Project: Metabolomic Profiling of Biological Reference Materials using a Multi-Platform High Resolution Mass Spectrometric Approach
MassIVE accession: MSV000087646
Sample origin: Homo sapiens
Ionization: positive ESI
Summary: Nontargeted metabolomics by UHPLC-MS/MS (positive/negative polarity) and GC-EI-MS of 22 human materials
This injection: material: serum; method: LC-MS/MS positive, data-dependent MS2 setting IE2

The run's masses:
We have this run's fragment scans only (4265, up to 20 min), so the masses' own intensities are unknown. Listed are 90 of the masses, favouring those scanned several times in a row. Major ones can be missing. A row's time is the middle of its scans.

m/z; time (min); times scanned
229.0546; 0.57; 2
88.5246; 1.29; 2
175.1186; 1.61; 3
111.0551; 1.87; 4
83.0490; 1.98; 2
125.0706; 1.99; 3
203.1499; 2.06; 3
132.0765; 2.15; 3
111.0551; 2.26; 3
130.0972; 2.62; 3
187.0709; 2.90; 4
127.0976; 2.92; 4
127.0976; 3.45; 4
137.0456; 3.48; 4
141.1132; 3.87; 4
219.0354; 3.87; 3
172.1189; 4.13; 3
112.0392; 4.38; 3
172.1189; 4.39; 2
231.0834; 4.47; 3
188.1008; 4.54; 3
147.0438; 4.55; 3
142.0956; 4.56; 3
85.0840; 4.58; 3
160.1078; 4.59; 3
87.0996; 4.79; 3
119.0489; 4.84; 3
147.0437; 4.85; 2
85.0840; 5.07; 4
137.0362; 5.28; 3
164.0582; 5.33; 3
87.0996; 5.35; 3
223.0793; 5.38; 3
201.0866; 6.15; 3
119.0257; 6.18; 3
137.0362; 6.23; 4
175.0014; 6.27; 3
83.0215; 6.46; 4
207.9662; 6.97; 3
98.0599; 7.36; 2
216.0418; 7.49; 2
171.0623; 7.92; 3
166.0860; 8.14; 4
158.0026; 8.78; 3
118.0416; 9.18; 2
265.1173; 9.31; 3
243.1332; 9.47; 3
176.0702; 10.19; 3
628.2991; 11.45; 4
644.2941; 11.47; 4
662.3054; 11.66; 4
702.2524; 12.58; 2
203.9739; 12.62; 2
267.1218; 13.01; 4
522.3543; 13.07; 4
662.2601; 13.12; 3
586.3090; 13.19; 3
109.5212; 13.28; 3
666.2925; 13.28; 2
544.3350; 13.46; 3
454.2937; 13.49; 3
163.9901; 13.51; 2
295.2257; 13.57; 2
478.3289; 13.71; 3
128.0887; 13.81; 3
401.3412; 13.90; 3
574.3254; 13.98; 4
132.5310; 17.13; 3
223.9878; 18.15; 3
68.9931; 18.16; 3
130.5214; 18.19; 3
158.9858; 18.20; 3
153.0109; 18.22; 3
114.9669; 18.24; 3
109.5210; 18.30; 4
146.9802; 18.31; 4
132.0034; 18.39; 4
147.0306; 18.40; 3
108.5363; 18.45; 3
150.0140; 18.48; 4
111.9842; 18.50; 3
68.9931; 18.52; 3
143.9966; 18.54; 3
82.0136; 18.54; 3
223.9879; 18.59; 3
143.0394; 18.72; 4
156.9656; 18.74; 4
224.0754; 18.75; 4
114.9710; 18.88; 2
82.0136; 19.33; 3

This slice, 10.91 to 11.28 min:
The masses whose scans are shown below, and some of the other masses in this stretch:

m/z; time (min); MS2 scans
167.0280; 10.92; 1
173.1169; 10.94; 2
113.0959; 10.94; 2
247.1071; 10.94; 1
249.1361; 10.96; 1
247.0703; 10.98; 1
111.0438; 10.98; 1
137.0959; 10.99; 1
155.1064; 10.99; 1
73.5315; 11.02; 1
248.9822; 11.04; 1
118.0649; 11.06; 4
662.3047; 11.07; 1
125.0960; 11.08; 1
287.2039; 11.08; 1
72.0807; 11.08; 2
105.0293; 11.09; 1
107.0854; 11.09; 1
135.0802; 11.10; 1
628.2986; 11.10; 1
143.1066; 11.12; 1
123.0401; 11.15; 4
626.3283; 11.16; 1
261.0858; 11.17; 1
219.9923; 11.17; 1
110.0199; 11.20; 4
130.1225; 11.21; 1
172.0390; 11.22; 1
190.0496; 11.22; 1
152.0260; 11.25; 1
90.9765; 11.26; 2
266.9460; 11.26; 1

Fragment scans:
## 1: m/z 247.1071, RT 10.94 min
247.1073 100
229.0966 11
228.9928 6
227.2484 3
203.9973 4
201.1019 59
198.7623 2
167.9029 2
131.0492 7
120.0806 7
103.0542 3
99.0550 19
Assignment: C13H15N2O3+; most likely C13H14N2O3 as [M+H]+. No structure assigned.
Peak assignments: m/z 247.1073 C13H15N2O3+ precursor; m/z 229.0966 C13H13N2O2+; m/z 201.1019 C12H13N2O+; m/z 131.0492 C9H7O+; m/z 120.0806 C8H10N+; m/z 103.0542 C8H7+; m/z 99.0550 C4H7N2O+

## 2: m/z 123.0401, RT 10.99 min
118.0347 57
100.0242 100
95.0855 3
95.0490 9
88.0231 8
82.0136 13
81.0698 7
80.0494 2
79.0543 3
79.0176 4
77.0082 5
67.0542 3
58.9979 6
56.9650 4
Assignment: Reads as magnesium adduct ion (MgC4H7N2O+).

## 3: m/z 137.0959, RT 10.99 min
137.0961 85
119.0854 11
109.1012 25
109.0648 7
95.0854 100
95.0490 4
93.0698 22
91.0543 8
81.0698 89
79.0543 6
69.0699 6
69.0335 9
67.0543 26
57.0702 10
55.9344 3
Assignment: Ion formula C9H13O+; adduct and structure open.
Ranked candidates for C9H12O [M+H]+: 0.05 4-Ethyl-2-methylphenol, CCc1ccc(O)c(C)c1; 0.04 2-Ethyl-6-methylphenol, CCc1cccc(C)c1O; 0.04 Cc1ccc(C(C)O)cc1; 0.03 2-Ethyl-4-methylphenol, CCc1cc(C)ccc1O; 0.84 none of these
Peak assignments: m/z 137.0961 C9H13O+ precursor; m/z 119.0854 C9H11+; m/z 109.1012 C8H13+; m/z 109.0648 C7H9O+; m/z 95.0854 C7H11+; m/z 93.0698 C7H9+; m/z 91.0543 C7H7+; m/z 81.0698 C6H9+; m/z 79.0543 C6H7+; m/z 69.0699 C5H9+; m/z 69.0335 C4H5O+; m/z 67.0543 C5H7+; m/z 57.0702 C4H9+

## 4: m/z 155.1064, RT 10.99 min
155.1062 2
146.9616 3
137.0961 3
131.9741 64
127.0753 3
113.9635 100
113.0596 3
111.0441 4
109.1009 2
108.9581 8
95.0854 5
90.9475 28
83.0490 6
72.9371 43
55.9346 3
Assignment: C9H15O2+; most likely C9H14O2 as [M+H]+. No structure assigned. Much of the strong signal is not assigned to this ion.

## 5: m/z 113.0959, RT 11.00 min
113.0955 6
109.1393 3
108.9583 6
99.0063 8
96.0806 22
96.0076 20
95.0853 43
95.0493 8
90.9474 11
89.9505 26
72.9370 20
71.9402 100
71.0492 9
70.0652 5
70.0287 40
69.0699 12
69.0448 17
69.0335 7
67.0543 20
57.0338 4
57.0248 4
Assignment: C7H13O+; most likely C7H12O as [M+H]+. No structure assigned.

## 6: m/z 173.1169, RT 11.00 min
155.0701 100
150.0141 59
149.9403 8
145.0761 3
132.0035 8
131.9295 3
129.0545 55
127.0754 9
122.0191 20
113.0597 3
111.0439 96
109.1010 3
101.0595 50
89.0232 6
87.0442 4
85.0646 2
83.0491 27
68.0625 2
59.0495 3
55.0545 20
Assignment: Ion formula C9H17O3+; adduct and structure open.
Peak assignments: m/z 129.0545 C6H9O3+; m/z 127.0754 C7H11O2+; m/z 111.0439 C6H7O2+; m/z 101.0595 C5H9O2+; m/z 89.0232 C3H5O3+; m/z 87.0442 C4H7O2+; m/z 83.0491 C5H7O+; m/z 55.0545 C4H7+

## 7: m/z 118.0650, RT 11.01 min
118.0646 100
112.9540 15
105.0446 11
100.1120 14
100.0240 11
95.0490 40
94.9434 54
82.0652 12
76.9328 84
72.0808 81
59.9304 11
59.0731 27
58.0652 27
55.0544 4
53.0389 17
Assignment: Ion formula C8H8N+; adduct and structure open.

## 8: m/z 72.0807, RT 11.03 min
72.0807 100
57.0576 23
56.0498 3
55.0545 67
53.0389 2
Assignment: C4H10N+; most likely C4H9N as [M+H]+. No structure assigned.
Ranked candidates: 0.38 Pyrrolidine, C1CCNC1 as [M+H]+; 0.05 1-amino-2-methylpropan-2-ol, CC(C)(O)CN as [M+H-H2O]+; 0.57 none of these
Peak assignments: m/z 72.0807 C4H10N+ precursor; m/z 56.0498 C3H6N+; m/z 55.0545 C4H7+

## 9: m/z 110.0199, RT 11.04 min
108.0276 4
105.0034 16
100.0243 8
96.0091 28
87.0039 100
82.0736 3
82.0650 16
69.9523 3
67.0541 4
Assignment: Likely inorganic or metal-containing ion.

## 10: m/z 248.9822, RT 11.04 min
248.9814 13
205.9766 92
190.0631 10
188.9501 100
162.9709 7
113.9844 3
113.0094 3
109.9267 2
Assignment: Neutral losses: HNCO to 205.9766. Tentative formulas, best first: C8H7Cl2N2O3+, score 0.31.

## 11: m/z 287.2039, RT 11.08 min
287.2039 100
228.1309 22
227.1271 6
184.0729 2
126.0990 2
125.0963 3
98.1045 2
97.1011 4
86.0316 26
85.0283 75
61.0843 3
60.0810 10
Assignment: Ion formula C15H28NO4+; adduct and structure open. The selected precursor is its M+1 isotope peak.

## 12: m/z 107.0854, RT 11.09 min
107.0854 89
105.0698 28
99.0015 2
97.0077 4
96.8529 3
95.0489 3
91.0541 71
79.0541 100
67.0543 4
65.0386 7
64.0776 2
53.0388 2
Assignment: Ion formula C8H11+; adduct and structure open.
Peak assignments: m/z 107.0854 C8H11+ precursor; m/z 91.0541 C7H7+; m/z 79.0541 C6H7+; m/z 67.0543 C5H7+; m/z 65.0386 C5H5+

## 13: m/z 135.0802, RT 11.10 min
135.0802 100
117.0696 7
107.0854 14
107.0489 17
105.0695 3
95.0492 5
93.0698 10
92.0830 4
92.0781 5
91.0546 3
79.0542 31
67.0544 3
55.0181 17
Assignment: Ion formula C9H11O+; adduct and structure open.
Peak assignments: m/z 135.0802 C9H11O+ precursor; m/z 117.0696 C9H9+; m/z 107.0854 C8H11+; m/z 107.0489 C7H7O+; m/z 105.0695 C8H9+; m/z 95.0492 C6H7O+; m/z 93.0698 C7H9+; m/z 91.0546 C7H7+; m/z 79.0542 C6H7+; m/z 67.0544 C5H7+; m/z 55.0181 C3H3O+

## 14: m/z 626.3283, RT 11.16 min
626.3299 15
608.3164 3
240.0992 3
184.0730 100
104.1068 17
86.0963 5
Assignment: Ion formula C28H53NO12P+; adduct and structure open.
Peak assignments: m/z 626.3299 C28H53NO12P+ precursor; m/z 184.0730 C5H15NO4P+; m/z 104.1068 C5H14NO+; m/z 86.0963 C5H12N+

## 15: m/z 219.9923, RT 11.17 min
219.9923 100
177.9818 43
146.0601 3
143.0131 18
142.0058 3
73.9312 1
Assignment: C8H8Cl2NO2+; most likely C8H7Cl2NO2 as [M+H]+. No structure assigned.
Ranked candidates for C8H7Cl2NO2 [M+H]+: 0.46 N-(3,5-dichloro-4-hydroxyphenyl)acetamide, CC(=O)Nc1cc(Cl)c(O)c(Cl)c1; 0.03 N-(2,5-dichloro-4-hydroxyphenyl)acetamide, CC(=O)Nc1cc(Cl)c(O)cc1Cl; 0.51 none of these
Peak assignments: m/z 219.9923 C8H8Cl2NO2+ precursor; m/z 177.9818 C6H6Cl2NO+; m/z 143.0131 C6H6ClNO+•; m/z 142.0058 C6H5ClNO+

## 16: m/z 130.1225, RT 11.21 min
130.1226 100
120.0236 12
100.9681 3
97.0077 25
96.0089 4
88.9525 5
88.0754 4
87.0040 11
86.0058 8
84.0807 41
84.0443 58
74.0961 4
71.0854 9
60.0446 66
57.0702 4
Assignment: C7H16NO+; most likely C7H15NO as [M+H]+. No structure assigned.
Ranked candidates for C7H15NO [M+H]+: 0.11 N-(2-methylbutyl)acetamide, CCC(C)CNC(C)=O; 0.09 N-pentylacetamide, CCCCCNC(C)=O; 0.07 N-(3-Methylbutyl)acetamide, CC(=O)NCCC(C)C; 0.73 none of these
Peak assignments: m/z 130.1226 C7H16NO+ precursor; m/z 88.0754 C4H10NO+; m/z 84.0807 C5H10N+; m/z 74.0961 C4H12N+; m/z 71.0854 C5H11+; m/z 60.0446 C2H6NO+; m/z 57.0702 C4H9+

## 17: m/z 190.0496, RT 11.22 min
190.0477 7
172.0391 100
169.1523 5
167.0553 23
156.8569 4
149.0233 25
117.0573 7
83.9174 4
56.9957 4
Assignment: C10H8NO3+; most likely C10H7NO3 as [M+H]+. No structure assigned.
Peak assignments: m/z 190.0477 C10H8NO3+ precursor; m/z 172.0391 C10H6NO2+; m/z 149.0233 C8H5O3+

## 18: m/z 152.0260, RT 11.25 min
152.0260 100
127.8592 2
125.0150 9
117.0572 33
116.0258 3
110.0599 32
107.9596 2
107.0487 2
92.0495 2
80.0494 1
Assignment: Ion formula C8H7ClN+; adduct and structure open.
Ranked candidates for C8H6ClN [M+H]+: 0.06 6-chloro-1H-indole, Clc1ccc2cc[nH]c2c1; 0.05 5-chloro-1H-indole, Clc1ccc2[nH]ccc2c1; 0.89 none of these
Peak assignments: m/z 152.0260 C8H7ClN+ precursor; m/z 125.0150 C7H6Cl+; m/z 117.0572 C8H7N+•; m/z 92.0495 C6H6N+; m/z 80.0494 C5H6N+

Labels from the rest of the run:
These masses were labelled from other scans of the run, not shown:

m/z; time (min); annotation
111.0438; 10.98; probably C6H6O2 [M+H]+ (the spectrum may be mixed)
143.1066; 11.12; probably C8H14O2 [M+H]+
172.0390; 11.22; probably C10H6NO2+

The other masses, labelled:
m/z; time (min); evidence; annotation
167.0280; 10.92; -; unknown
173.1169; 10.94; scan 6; C9H17O3+
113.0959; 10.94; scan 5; probably C7H12O [M+H]+
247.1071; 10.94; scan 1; probably C13H14N2O3 [M+H]+
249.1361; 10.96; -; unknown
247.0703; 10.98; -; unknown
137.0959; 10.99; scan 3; C9H13O+
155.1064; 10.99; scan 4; probably C9H14O2 [M+H]+ (the spectrum may be mixed)
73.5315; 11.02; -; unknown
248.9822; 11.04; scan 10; unknown
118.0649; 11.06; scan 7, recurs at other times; probably C8H8N+ (perhaps background, or a peak's tail)
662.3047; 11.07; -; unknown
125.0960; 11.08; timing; probably [M+H-H2O]+ of the molecule that gives 143.1066 (C8H14O2)
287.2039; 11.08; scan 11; perhaps an isotope peak of C15H28NO4+
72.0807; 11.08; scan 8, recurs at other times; probably C4H9N [M+H]+ (perhaps background, or a peak's tail)
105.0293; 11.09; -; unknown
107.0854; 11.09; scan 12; C8H11+
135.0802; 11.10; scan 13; C9H11O+
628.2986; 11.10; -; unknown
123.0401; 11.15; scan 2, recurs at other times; probably a magnesium adduct ion (perhaps background, or a peak's tail)
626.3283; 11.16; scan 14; C28H53NO12P+
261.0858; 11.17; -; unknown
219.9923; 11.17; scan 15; probably C8H7Cl2NO2 [M+H]+
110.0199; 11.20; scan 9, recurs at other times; probably an inorganic or metal-containing ion (perhaps background, or a peak's tail)
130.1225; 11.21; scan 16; probably C7H15NO [M+H]+
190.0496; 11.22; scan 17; probably C10H7NO3 [M+H]+
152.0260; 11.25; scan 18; C8H7ClN+
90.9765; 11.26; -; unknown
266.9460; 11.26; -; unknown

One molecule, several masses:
- At 11.12 min, 2 masses probably come from one molecule, C8H14O2: 143.1066 [M+H]+ and 125.0960 [M+H-H2O]+.